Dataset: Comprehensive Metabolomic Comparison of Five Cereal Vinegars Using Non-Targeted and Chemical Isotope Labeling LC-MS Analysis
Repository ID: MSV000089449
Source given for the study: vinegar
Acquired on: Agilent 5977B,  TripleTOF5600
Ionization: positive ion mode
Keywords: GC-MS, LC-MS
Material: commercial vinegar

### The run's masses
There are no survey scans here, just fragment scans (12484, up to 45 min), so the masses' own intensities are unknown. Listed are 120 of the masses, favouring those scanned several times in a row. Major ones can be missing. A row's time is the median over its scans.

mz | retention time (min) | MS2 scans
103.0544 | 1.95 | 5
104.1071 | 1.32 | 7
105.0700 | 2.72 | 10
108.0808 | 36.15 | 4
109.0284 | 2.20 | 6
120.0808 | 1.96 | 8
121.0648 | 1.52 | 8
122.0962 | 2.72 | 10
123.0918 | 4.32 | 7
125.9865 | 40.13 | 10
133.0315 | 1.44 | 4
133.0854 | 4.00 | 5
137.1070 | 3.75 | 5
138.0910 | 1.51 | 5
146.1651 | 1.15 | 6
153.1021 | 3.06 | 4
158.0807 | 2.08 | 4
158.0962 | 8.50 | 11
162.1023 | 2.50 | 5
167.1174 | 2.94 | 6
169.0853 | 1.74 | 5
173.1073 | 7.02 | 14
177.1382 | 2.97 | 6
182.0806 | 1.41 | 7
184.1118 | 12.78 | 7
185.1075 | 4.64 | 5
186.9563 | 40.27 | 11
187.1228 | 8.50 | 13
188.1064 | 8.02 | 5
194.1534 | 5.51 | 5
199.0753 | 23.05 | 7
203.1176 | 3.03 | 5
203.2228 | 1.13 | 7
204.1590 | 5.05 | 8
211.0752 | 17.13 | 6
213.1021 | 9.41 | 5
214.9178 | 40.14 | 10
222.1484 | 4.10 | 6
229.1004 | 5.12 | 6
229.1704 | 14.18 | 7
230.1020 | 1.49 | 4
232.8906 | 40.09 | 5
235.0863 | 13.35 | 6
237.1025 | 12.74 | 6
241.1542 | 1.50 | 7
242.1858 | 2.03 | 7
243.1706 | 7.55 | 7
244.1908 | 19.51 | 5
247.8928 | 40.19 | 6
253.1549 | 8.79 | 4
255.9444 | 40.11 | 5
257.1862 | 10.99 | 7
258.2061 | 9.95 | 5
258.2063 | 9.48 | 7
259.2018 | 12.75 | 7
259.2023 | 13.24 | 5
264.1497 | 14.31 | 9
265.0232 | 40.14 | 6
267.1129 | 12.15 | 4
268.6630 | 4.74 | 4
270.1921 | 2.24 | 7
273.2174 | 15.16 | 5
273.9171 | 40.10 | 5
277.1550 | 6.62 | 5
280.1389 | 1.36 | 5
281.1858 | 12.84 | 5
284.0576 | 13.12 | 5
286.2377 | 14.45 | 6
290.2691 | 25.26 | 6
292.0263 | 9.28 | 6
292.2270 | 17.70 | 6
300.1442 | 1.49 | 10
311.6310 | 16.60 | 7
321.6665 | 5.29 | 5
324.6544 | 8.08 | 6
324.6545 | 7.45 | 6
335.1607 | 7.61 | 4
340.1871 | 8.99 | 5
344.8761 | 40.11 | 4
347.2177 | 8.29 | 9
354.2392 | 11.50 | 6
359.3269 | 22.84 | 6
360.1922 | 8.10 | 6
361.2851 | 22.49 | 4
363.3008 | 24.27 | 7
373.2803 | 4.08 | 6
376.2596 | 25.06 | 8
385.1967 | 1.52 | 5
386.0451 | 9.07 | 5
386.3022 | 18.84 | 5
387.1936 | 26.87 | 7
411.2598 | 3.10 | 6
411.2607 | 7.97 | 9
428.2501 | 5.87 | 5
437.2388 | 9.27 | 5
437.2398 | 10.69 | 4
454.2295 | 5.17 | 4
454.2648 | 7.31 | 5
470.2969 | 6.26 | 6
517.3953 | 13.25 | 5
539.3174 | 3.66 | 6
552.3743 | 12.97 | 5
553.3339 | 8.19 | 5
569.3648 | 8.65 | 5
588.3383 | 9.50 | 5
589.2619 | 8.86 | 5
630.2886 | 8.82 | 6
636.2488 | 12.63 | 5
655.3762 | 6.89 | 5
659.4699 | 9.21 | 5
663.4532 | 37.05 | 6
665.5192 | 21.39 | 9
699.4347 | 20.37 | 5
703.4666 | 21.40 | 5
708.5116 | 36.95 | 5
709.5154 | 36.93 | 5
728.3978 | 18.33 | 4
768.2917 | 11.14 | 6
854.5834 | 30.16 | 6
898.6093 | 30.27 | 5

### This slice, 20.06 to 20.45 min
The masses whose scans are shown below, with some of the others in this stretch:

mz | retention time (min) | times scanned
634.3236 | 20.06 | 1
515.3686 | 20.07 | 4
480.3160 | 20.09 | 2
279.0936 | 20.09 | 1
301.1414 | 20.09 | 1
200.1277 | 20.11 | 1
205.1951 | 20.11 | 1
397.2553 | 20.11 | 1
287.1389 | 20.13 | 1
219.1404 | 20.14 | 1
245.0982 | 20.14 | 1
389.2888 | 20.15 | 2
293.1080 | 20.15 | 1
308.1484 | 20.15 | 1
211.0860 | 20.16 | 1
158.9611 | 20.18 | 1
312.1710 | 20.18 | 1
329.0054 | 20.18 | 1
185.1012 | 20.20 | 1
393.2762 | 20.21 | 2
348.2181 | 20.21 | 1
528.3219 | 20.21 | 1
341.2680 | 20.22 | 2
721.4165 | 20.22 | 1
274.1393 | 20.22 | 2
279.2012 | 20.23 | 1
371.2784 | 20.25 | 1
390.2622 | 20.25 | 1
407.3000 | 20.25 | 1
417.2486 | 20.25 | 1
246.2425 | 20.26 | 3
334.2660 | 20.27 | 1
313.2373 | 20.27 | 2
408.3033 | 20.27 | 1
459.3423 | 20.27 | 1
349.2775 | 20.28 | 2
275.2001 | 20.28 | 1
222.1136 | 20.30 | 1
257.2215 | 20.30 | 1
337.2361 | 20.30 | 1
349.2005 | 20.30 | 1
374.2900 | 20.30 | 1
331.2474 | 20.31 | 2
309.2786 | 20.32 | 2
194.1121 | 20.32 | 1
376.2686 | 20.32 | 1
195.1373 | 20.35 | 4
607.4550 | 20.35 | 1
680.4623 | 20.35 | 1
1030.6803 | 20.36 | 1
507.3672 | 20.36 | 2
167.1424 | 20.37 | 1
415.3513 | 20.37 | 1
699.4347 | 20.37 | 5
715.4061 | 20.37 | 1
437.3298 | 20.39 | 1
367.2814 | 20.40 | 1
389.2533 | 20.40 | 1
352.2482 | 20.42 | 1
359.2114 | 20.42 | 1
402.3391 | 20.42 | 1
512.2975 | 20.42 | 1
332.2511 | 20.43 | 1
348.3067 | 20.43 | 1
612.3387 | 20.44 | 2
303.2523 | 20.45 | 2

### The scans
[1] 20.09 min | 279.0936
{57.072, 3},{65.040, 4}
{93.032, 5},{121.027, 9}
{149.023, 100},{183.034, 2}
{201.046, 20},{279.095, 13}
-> Ion formula C18H16OP+; adduct and structure open. Much of the strong signal is not assigned to this ion.

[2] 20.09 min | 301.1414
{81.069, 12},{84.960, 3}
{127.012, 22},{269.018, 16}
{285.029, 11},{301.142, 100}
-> Ion formula C16H22NaO4+; adduct and structure open. This ion alone may not settle the call.

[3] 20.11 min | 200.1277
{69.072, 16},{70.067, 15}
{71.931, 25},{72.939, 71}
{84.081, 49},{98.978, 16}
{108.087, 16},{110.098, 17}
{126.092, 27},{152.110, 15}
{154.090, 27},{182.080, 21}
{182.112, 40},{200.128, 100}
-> Ion formula probably C10H18NO3+. Much of the strong signal is not assigned to this ion.

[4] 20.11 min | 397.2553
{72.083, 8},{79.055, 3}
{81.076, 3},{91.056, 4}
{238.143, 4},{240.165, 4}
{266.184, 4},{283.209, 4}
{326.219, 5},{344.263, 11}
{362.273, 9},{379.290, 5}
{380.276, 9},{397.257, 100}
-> By mass alone: 79.055 C6H7+.

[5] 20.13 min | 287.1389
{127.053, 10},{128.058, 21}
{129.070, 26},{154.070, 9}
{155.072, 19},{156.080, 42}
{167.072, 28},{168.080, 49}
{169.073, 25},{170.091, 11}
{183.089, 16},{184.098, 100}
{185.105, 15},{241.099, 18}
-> Losses from the precursor: C2H6O to 241.099. Tentative formulas, best first: C16H19N2O3+ 0.81. If right, neutral C16H18N2O3, [M+H]+. Assuming C16H19N2O3+: peaks explained: 241.099 C14H13N2O2+, 184.098 C9H14NO3+, 168.080 C12H10N+, 156.080 C11H10N+, 129.070 C10H9+, 127.053 C10H7+.

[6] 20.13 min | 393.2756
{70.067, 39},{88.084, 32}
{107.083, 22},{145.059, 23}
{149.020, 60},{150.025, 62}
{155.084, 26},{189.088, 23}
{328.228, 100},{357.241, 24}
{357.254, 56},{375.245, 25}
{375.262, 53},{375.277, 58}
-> Losses from the precursor: 2 H2O to 357.254.

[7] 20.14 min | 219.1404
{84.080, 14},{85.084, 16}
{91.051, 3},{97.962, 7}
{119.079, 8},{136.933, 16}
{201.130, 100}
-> Losses from the precursor: H2O to 201.130.

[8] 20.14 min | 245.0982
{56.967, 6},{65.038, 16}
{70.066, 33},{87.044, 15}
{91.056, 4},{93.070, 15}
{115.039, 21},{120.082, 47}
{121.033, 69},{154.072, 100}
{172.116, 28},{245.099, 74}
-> By mass alone: 120.082 C8H10N+, 93.070 C7H9+, 87.044 C4H7O2+, 70.066 C4H8N+, 65.038 C5H5+. Possible markers: 120.082 (phenylalanine immonium), 70.066 (proline immonium).

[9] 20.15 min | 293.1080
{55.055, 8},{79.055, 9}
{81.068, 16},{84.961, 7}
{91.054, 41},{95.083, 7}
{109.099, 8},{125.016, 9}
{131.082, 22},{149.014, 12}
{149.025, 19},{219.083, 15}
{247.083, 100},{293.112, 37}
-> By mass alone: 91.054 C7H7+, 79.055 C6H7+, 55.055 C4H7+. Possible markers: 91.054 (benzyl or tropylium).

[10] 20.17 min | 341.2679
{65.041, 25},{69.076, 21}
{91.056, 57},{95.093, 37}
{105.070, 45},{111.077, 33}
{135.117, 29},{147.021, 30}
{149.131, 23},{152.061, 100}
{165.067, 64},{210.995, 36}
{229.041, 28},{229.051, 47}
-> Ion formula probably C20H37O4+.

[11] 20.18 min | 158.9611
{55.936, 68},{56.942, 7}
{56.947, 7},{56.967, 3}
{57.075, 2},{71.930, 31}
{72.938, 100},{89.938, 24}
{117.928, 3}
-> Likely inorganic or metal-containing ion. Estimated probability 0.80.

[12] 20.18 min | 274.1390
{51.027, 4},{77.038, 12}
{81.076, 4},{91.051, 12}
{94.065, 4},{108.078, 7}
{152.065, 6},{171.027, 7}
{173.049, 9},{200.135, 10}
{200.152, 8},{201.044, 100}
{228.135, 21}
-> Losses from the precursor: CH2O2 to 228.135. By mass alone: 77.038 C6H5+.

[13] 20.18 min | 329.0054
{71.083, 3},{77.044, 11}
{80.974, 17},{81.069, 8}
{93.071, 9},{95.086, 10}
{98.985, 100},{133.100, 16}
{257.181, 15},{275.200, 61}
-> By mass alone: 95.086 C7H11+, 93.071 C7H9+.

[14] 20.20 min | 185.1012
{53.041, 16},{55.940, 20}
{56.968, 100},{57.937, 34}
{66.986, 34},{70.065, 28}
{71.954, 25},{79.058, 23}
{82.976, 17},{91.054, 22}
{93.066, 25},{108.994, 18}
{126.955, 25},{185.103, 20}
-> Not annotated.

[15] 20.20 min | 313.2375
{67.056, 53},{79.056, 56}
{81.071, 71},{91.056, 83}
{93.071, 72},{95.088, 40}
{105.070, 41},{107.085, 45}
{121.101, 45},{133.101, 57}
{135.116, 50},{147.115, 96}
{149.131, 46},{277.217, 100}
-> Ion formula C18H33O4+; adduct and structure open.

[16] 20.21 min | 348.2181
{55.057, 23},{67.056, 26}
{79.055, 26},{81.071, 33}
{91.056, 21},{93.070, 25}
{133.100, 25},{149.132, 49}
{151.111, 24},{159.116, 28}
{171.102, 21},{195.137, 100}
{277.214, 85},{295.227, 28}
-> By mass alone: 149.132 C11H17+, 93.070 C7H9+, 79.055 C6H7+.

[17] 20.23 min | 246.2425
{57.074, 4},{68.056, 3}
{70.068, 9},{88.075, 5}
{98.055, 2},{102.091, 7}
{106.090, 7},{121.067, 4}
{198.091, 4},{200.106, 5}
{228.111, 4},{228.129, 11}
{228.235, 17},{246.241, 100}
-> Likely formula C14H31NO2 ([M+H]+, ion C14H32NO2+).

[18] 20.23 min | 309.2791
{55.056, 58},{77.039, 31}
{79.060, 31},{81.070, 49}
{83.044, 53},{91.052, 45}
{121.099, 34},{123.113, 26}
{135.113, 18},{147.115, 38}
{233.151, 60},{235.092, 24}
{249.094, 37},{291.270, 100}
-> Ion formula C20H37O2+; adduct and structure open. Much of the strong signal is not assigned to this ion.

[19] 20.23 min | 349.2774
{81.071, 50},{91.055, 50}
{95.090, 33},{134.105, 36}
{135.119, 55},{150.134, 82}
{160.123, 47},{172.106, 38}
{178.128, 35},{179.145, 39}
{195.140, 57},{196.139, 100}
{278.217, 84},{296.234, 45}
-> By mass alone: 91.055 C7H7+, 81.071 C6H9+. Possible markers: 91.055 (benzyl or tropylium).

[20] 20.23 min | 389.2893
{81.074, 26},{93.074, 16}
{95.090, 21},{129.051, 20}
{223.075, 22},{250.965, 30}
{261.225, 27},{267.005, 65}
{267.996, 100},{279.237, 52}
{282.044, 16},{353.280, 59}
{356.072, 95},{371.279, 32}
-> Ion formula C21H41O6+; adduct and structure open. This ion alone may not settle the call. Much of the strong signal is not assigned to this ion.

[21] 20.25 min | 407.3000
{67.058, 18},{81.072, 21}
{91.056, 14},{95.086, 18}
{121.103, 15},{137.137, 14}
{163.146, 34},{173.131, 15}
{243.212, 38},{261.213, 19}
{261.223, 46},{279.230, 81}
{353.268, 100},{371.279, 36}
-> Likely formula C21H42O7 ([M+H]+, ion C21H43O7+). Estimated probability 0.94. Likely class: Fatty Acyls.
Peaks: 371.279: C21H39O5+ | 353.268: C21H37O4+ | 279.230: C18H31O2+ | 261.223: C18H29O+ | 243.212: C18H27+ | 95.086: C7H11+

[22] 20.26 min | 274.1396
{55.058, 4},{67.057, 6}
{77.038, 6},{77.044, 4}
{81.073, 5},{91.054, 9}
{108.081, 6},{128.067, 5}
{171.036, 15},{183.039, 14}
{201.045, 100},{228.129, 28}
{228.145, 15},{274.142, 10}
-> By mass alone: 108.081 C7H10N+, 91.054 C7H7+, 77.038 C6H5+.

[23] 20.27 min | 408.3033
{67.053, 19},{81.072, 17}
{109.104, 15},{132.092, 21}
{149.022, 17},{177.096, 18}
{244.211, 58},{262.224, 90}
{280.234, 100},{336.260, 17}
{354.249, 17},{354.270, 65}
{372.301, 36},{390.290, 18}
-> Ion formula C21H43O7+; adduct and structure open. The selected precursor is its M+1 isotope peak.

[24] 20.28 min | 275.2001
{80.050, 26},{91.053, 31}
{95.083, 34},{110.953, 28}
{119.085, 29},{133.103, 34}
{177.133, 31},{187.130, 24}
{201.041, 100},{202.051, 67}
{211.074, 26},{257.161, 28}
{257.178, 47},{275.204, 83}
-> By mass alone: 119.085 C9H11+.

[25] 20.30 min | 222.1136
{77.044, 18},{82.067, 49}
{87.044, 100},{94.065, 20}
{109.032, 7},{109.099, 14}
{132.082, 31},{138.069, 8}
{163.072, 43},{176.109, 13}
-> Losses from the precursor: CH2O2 to 176.109. By mass alone: 87.044 C4H7O2+.

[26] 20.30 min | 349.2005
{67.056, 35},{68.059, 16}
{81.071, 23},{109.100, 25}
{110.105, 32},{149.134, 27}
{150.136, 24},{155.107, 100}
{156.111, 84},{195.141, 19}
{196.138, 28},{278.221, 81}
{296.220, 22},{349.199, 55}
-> Ion formula C20H29O5+; adduct and structure open. Much of the strong signal is not assigned to this ion.

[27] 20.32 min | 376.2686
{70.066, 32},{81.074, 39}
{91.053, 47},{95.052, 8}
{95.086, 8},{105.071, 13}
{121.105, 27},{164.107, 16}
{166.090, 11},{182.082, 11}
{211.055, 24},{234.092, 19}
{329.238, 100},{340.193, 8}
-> By mass alone: 105.071 C8H9+, 95.086 C7H11+, 70.066 C4H8N+. Possible markers: 70.066 (proline immonium).

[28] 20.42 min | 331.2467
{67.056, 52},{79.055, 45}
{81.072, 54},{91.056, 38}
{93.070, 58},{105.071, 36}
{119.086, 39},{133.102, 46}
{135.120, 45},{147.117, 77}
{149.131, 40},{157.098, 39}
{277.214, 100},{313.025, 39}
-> Ion formula C18H35O5+; adduct and structure open. This ion alone may not settle the call.

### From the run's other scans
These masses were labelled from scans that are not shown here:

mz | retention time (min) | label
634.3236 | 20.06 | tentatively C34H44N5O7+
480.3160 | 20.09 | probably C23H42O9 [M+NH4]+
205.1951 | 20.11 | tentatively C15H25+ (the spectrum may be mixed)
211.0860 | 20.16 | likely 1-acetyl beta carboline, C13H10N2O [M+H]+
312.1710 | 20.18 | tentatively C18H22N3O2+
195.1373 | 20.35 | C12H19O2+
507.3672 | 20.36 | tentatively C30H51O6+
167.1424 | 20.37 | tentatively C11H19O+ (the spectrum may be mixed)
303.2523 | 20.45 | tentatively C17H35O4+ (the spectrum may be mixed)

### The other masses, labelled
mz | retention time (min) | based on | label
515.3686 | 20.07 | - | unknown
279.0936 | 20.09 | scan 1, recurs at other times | probably C18H16OP+ (the spectrum may be mixed) (perhaps background, or a peak's tail)
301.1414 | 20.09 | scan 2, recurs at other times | probably C16H22NaO4+ (perhaps background, or a peak's tail)
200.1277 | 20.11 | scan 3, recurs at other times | tentatively C10H18NO3+ (the spectrum may be mixed) (perhaps background, or a peak's tail)
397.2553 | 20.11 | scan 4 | unknown
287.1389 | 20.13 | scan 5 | unknown
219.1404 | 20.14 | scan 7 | unknown
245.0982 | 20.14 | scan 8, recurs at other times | unknown (perhaps background, or a peak's tail)
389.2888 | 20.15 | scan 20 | probably C21H41O6+ (the spectrum may be mixed)
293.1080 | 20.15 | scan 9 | unknown
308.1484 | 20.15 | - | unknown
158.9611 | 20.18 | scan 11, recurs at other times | probably an inorganic or metal-containing ion (perhaps background, or a peak's tail)
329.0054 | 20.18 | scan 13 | unknown
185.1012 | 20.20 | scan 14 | unknown
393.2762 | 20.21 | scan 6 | unknown
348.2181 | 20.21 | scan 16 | unknown
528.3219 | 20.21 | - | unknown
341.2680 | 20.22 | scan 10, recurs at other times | tentatively C20H37O4+ (perhaps background, or a peak's tail)
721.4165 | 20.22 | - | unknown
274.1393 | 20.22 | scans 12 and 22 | unknown
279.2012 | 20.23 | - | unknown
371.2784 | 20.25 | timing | probably [M+H-2H2O]+ of the molecule that gives 407.3000 (C21H42O7)
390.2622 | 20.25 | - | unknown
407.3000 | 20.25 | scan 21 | probably C21H42O7 [M+H]+
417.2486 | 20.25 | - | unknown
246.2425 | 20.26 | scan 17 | probably C14H31NO2 [M+H]+
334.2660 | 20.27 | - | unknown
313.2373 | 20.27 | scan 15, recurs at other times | probably C18H33O4+ (perhaps background, or a peak's tail)
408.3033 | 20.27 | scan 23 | perhaps an isotope peak of C21H43O7+
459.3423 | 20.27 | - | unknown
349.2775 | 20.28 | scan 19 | unknown
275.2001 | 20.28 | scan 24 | unknown
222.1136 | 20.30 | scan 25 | unknown
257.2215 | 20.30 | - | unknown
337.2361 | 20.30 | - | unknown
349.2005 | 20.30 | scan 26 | probably C20H29O5+ (the spectrum may be mixed)
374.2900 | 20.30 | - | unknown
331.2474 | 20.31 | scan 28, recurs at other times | probably C18H35O5+ (perhaps background, or a peak's tail)
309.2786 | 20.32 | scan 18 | probably C20H37O2+ (the spectrum may be mixed)
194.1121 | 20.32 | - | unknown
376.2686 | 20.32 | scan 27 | unknown
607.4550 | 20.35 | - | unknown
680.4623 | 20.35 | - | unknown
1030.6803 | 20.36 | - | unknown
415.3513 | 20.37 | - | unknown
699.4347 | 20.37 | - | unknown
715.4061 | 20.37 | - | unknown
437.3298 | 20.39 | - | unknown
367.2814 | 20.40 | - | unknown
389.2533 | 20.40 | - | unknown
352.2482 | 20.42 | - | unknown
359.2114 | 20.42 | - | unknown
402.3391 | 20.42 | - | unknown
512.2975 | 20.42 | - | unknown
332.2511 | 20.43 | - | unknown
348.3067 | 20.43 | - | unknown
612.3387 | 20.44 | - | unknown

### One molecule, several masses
- At 20.25 min, 2 masses probably come from one molecule, C21H42O7: 407.3000 [M+H]+ and 371.2784 [M+H-2H2O]+.